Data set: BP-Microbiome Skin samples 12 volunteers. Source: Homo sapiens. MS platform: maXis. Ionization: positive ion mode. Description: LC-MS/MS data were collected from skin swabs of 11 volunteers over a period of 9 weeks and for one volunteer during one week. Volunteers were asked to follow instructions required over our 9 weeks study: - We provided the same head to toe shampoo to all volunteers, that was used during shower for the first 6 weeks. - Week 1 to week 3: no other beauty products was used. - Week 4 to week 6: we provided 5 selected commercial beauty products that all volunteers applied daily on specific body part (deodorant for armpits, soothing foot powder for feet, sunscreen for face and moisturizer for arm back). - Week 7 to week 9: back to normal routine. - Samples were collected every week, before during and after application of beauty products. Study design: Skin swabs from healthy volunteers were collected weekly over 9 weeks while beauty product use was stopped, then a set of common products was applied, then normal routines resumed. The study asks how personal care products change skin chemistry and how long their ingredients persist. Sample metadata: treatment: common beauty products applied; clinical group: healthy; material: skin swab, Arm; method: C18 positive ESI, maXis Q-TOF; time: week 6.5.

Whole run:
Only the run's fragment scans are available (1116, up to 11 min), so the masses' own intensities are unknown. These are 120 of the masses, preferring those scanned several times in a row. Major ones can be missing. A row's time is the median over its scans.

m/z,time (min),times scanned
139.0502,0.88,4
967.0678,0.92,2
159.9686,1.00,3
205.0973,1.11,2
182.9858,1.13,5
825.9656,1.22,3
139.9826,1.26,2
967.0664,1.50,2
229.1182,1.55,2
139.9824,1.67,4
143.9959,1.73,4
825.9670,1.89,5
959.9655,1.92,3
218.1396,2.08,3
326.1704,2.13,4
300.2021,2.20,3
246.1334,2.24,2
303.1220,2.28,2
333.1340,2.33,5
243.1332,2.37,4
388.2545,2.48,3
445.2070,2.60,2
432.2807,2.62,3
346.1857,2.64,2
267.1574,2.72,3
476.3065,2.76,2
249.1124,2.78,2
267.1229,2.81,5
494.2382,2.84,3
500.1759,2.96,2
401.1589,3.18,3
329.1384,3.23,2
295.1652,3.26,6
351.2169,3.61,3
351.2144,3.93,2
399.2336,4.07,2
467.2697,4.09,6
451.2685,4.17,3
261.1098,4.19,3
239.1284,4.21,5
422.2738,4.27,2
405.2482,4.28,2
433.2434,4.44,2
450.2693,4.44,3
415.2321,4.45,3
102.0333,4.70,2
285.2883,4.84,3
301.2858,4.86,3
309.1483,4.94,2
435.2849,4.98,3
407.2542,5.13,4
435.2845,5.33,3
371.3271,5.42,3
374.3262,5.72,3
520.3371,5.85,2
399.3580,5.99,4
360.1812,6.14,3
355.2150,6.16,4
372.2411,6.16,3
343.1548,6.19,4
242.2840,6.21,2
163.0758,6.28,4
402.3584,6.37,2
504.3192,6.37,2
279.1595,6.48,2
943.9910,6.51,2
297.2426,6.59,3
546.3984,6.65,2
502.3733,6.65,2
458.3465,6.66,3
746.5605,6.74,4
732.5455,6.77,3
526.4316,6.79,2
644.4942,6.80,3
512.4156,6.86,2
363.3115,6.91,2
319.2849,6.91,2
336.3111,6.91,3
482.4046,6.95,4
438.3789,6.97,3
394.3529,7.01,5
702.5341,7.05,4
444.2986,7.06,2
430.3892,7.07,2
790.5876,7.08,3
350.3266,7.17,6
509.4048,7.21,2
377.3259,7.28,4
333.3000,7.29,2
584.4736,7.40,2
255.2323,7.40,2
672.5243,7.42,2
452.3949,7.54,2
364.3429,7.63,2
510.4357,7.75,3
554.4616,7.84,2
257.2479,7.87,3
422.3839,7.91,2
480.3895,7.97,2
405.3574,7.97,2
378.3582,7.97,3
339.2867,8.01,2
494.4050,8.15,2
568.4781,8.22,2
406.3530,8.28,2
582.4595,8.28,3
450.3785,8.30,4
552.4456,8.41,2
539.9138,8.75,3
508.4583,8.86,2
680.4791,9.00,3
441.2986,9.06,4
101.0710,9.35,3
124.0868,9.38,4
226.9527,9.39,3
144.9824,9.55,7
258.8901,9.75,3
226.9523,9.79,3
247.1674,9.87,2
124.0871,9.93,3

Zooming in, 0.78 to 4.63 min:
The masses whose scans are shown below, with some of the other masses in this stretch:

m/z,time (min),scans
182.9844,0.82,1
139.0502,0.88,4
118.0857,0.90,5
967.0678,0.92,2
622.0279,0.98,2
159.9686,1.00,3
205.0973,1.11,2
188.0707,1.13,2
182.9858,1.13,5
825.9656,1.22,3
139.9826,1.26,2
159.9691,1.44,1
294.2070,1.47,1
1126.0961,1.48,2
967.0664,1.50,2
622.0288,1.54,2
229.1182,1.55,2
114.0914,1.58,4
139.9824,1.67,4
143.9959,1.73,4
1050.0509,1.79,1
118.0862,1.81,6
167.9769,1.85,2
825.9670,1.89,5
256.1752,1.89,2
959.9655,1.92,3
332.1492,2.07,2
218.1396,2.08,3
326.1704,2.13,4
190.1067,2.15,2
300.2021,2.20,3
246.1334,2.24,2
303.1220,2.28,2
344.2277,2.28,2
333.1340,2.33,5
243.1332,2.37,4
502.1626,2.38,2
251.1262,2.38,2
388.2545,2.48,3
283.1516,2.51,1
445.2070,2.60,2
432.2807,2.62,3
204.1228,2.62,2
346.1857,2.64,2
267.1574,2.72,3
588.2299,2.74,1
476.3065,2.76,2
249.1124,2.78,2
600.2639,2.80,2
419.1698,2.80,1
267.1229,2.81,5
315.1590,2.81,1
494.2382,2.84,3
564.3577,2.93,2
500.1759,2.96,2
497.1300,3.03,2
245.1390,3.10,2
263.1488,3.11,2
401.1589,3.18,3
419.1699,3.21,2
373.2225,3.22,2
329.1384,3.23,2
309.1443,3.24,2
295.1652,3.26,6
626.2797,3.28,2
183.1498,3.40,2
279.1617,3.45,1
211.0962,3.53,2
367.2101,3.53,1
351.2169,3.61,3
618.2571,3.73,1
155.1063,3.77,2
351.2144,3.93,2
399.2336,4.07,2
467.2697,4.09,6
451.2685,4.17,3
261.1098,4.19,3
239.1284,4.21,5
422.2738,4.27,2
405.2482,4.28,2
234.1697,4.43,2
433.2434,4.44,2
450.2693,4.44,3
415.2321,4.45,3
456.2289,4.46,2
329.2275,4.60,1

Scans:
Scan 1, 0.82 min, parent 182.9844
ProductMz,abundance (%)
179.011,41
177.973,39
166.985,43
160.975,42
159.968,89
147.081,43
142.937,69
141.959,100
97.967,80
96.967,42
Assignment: Likely inorganic or metal-containing ion. A better scan would help confirm this. (p = 0.78)

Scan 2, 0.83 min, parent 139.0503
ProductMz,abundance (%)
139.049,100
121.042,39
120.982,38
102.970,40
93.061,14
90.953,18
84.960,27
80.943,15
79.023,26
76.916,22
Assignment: Composition C6H7N2O2+; not identified further. A better scan would help confirm this. Some main peaks are unassigned, so the spectrum may be mixed.

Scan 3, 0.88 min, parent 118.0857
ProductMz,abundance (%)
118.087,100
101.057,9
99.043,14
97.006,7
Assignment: Ion formula probably C5H12NO2+.

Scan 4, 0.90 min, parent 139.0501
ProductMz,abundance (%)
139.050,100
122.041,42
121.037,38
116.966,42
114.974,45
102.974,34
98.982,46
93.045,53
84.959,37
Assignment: Ion C6H7N2O2+, likely [M+H]+ of C6H6N2O2; structure open.

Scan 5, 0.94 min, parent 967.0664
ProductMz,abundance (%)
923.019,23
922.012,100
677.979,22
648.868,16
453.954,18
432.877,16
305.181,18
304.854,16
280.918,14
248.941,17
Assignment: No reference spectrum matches. Formula: undetermined. Neutral losses: C2H7N to 922.012.

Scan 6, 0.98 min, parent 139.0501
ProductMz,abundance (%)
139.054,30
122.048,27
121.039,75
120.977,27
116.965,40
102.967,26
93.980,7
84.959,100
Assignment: Composition C6H7N2O2+; not identified further. A better scan would help confirm this. Some main peaks are unassigned, so the spectrum may be mixed.

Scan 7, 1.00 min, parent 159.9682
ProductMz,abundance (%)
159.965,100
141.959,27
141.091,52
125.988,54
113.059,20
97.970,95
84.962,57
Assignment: Likely inorganic or metal-containing ion. A better scan would help confirm this. (p = 0.73)

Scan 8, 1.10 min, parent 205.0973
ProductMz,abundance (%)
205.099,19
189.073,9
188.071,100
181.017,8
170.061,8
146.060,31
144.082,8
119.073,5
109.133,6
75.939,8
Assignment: Likely Tryptophan, NC(Cc1c[nH]c2ccccc12)C(=O)O (C11H12N2O2, [M+H]+). A better scan would help confirm this. (p = 0.72).
Candidates for C11H12N2O2 [M+H]+, with the chance of each:
Tryptophan, NC(Cc1c[nH]c2ccccc12)C(=O)O: 0.72
none of these: 0.28
Peak assignments:
205.099: C11H13N2O2+ (precursor)
188.071: C11H10NO2+
170.061: C11H8NO+
146.060: C9H8NO+

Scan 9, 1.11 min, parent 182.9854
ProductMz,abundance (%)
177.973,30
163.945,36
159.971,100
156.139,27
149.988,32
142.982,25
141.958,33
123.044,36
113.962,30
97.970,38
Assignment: Likely inorganic or metal-containing ion. A better scan would help confirm this. (p = 0.78)

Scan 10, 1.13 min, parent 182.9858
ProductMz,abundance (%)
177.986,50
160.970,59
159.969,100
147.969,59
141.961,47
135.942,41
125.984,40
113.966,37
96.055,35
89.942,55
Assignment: Likely inorganic or metal-containing ion. A better scan would help confirm this. (p = 0.78)

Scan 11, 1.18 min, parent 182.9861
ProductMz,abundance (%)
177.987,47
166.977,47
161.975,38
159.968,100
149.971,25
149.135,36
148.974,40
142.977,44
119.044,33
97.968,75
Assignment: Likely inorganic or metal-containing ion. A better scan would help confirm this. (p = 0.78)

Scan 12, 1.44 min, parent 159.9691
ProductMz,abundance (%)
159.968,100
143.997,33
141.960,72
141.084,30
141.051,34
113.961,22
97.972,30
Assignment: Ion formula probably C4H2NO4S+. A better scan would help confirm this.

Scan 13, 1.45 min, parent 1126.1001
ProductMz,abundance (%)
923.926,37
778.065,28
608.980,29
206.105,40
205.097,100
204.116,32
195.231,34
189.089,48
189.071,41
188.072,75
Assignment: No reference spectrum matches. Formula: undetermined.

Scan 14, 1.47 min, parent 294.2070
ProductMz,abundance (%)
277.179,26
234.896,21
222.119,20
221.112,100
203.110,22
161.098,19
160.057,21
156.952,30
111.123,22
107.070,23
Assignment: Composition C17H28NO3+; not identified further. Some main peaks are unassigned, so the spectrum may be mixed.

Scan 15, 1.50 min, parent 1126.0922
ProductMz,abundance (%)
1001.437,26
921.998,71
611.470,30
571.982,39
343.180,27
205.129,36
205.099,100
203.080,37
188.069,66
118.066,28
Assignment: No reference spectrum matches. Formula: undetermined. Fragments with one fitting formula: 118.066 C8H8N+.

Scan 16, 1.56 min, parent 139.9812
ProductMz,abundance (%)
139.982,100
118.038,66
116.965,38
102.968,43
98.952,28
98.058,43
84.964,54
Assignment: Likely inorganic or metal-containing ion. A better scan would help confirm this. (p = 0.73)

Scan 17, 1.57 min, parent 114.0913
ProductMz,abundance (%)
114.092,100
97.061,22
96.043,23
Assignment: Ion formula probably C6H12NO+.

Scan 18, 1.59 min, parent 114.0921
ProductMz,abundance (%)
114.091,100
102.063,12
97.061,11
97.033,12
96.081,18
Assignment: Ion C6H12NO+, likely [M+H]+ of C6H11NO; structure open.

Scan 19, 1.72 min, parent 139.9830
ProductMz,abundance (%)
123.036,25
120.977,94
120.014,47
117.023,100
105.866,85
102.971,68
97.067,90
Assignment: Likely inorganic or metal-containing ion. A better scan would help confirm this. (p = 0.73)

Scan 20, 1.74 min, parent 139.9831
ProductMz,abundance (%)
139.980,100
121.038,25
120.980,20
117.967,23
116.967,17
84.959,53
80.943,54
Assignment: Likely inorganic or metal-containing ion. (p = 0.80)

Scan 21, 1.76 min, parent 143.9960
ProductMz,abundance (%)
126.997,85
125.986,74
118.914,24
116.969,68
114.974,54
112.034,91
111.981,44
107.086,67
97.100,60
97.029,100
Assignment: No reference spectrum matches. Formula: undetermined. Neutral losses: H2O to 125.986.

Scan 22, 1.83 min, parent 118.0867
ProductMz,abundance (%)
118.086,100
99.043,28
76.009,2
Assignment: Ion formula probably C5H12NO2+. A better scan would help confirm this.

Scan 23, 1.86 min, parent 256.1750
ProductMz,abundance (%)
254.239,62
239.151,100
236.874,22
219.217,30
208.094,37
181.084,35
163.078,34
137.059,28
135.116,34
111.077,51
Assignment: Composition C10H26NO6+; not identified further. A better scan would help confirm this. Some main peaks are unassigned, so the spectrum may be mixed.

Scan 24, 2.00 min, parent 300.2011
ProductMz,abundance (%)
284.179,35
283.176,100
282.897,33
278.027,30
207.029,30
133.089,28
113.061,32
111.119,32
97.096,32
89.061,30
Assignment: Composition C12H30NO7+; not identified further. A better scan would help confirm this. Some main peaks are unassigned, so the spectrum may be mixed.

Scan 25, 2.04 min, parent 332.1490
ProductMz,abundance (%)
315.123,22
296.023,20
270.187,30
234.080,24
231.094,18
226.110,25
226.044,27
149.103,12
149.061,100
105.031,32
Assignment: Ion formula probably C18H22NO5+. A better scan would help confirm this.

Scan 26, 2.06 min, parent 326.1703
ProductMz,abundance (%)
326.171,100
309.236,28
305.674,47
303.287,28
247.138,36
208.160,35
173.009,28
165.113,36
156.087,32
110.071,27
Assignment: Ion formula probably C15H24N3O5+. A better scan would help confirm this. Some main peaks are unassigned, so the spectrum may be mixed.

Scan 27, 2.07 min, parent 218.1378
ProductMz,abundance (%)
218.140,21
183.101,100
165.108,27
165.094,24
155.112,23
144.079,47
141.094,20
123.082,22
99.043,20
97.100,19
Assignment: Composition C10H20NO4+; not identified further. A better scan would help confirm this.

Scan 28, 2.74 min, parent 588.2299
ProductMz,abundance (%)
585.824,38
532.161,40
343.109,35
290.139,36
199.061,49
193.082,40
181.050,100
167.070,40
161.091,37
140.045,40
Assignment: Ion formula probably C26H38NO14+. (p = 0.56).
Peak assignments:
532.161: C22H30NO14+
290.139: C16H20NO4+
199.061: C9H11O5+
181.050: C9H9O4+
167.070: C9H11O3+

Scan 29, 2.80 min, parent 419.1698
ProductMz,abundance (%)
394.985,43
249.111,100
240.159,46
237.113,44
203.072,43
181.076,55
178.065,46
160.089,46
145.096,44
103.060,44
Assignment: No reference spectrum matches. Formula: undetermined. Fragments with one fitting formula: 145.096 C6H13N2O2+.

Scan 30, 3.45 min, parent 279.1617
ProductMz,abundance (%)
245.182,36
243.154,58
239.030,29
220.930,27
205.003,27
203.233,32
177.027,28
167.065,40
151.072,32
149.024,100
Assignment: Ion formula probably C16H23O4+. A better scan would help confirm this. Some main peaks are unassigned, so the spectrum may be mixed.

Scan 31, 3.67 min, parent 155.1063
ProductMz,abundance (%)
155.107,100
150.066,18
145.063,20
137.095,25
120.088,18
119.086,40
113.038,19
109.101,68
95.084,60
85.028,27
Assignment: Ion C9H15O2+, likely [M+H]+ of C9H14O2; structure open. (p = 0.94). Class: Lactones.
Candidates for C9H14O2 [M+H]+, with the chance of each:
Octahydrocoumarin, trans-(-)-, O=C1CCC2CCCCC2O1: 0.33
5-pent-1-enyloxolan-2-one, CCCC=CC1CCC(=O)O1: 0.18
5-(3-methylbut-1-enyl)oxolan-2-one, CC(C)C=CC1CCC(=O)O1: 0.05
5-(2,2-dimethylcyclopropyl)oxolan-2-one, CC1(C)CC1C1CCC(=O)O1: 0.03
none of these: 0.41
Peak assignments:
155.107: C9H15O2+ (precursor)
137.095: C9H13O+
119.086: C9H11+
109.101: C8H13+
85.028: C4H5O2+

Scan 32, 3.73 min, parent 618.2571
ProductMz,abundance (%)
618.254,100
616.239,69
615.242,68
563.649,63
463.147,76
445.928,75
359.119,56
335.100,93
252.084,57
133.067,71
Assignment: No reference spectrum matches. Formula: undetermined.

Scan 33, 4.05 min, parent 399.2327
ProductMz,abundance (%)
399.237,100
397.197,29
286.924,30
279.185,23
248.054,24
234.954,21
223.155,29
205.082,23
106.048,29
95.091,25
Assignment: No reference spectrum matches. Formula: undetermined.

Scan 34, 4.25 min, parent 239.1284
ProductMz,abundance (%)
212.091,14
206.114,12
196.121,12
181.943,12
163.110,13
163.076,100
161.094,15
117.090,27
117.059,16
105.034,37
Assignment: Ion C13H19O4+, likely [M+H]+ of C13H18O4; structure open. (p = 0.92).
Candidates for C13H18O4 [M+H]+, with the chance of each:
1-(2-hydroxypropoxy)propan-2-yl benzoate, CC(O)COCC(C)OC(=O)c1ccccc1: 0.38
1-(1-hydroxypropan-2-yloxy)propan-2-yl benzoate, CC(CO)OCC(C)OC(=O)c1ccccc1: 0.09
none of these: 0.53
Peak assignments:
163.076: C10H11O2+
117.090: C6H13O2+
105.034: C7H5O+

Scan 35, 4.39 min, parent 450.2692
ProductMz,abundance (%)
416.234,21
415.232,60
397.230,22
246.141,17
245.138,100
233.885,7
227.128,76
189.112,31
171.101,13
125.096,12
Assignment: Composition C21H40NO9+; not identified further. (p = 1.00).
Peak assignments:
415.232: C21H35O8+
245.138: C12H21O5+
227.128: C12H19O4+
189.112: C9H17O4+
171.101: C9H15O3+
125.096: C8H13O+

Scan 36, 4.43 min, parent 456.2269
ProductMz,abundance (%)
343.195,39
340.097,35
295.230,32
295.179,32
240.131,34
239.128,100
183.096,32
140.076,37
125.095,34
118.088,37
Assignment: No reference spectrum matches. Formula: undetermined. Fragments with one fitting formula: 118.088 C5H12NO2+.

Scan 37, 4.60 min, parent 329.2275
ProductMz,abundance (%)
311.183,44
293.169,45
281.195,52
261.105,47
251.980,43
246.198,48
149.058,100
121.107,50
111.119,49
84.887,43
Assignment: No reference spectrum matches. Formula: undetermined.

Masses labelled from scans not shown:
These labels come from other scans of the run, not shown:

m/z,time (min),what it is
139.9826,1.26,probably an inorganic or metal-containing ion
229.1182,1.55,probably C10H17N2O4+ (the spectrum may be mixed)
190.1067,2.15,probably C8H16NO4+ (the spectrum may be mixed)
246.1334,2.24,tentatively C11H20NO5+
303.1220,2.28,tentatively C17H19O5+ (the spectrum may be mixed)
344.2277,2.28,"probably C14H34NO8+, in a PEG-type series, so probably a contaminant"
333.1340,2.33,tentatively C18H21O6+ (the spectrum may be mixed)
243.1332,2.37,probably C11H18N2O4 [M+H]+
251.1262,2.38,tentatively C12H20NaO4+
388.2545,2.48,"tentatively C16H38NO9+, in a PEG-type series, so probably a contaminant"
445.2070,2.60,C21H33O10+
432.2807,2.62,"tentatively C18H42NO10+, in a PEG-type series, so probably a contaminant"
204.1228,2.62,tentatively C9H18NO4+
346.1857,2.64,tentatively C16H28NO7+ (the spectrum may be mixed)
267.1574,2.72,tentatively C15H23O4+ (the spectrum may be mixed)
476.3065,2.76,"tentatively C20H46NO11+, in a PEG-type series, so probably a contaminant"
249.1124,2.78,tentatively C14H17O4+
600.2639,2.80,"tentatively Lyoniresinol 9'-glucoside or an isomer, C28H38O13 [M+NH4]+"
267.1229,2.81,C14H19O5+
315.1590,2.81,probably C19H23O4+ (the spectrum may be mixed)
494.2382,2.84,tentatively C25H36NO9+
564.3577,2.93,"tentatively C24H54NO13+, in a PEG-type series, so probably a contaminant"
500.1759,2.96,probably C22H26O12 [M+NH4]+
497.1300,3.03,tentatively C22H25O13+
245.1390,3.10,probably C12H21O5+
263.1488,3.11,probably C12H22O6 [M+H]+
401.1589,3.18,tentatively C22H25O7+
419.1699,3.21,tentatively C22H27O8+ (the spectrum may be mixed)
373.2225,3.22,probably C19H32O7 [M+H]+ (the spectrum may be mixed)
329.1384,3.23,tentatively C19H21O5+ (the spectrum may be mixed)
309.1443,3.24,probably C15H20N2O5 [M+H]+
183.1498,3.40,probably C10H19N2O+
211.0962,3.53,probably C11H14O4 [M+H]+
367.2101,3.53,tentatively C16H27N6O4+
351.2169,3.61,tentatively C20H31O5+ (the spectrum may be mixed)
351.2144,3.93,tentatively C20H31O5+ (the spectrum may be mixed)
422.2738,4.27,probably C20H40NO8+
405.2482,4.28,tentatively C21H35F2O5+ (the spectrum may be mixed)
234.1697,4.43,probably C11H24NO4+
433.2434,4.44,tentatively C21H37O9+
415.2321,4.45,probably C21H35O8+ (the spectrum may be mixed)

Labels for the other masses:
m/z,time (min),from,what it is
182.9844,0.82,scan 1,probably an inorganic or metal-containing ion
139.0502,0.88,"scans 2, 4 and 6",probably C6H6N2O2 [M+H]+
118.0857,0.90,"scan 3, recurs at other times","tentatively C5H12NO2+ (perhaps background, or a peak's tail)"
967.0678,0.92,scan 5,unlabelled
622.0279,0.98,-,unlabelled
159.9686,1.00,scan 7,probably an inorganic or metal-containing ion
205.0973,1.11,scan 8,"likely Tryptophan, C11H12N2O2 [M+H]+"
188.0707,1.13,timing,probably [M+H-NH3]+ of the molecule that gives 205.0973 (likely Tryptophan)
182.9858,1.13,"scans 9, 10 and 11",probably an inorganic or metal-containing ion
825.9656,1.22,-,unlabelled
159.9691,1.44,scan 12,tentatively C4H2NO4S+
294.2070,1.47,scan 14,probably C17H28NO3+ (the spectrum may be mixed)
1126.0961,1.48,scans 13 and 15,unlabelled
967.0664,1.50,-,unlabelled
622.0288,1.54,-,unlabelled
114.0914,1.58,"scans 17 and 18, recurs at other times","probably C6H11NO [M+H]+ (perhaps background, or a peak's tail)"
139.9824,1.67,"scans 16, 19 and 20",probably an inorganic or metal-containing ion
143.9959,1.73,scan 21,unlabelled
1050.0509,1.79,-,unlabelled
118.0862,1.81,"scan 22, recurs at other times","tentatively C5H12NO2+ (perhaps background, or a peak's tail)"
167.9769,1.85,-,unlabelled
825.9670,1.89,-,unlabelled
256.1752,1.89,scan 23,"probably C10H26NO6+ (the spectrum may be mixed), in a PEG-type series, so probably a contaminant"
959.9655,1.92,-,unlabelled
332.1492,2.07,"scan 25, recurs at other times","tentatively C18H22NO5+ (perhaps background, or a peak's tail)"
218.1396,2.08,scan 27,probably C10H20NO4+
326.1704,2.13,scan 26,tentatively C15H24N3O5+ (the spectrum may be mixed)
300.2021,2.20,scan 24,"probably C12H30NO7+ (the spectrum may be mixed), in a PEG-type series, so probably a contaminant"
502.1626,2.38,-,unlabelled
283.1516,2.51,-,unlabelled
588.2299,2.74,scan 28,tentatively C26H38NO14+
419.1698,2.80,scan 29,unlabelled
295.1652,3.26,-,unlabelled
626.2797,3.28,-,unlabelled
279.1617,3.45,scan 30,tentatively C16H23O4+ (the spectrum may be mixed)
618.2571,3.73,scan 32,unlabelled
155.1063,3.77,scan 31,probably C9H14O2 [M+H]+
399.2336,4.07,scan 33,unlabelled
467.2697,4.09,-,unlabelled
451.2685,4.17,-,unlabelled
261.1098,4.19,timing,probably [M+Na]+ of the molecule that gives 239.1284 (C13H18O4)
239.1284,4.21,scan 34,probably C13H18O4 [M+H]+
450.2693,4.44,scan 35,C21H40NO9+
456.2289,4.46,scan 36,unlabelled
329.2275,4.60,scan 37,unlabelled

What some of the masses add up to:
- At 1.11 min, 2 masses probably come from one molecule, likely Tryptophan (C11H12N2O2): 205.0973 [M+H]+ and 188.0707 [M+H-NH3]+.
- At 4.21 min, 2 masses probably come from one molecule, C13H18O4: 239.1284 [M+H]+ and 261.1098 [M+Na]+.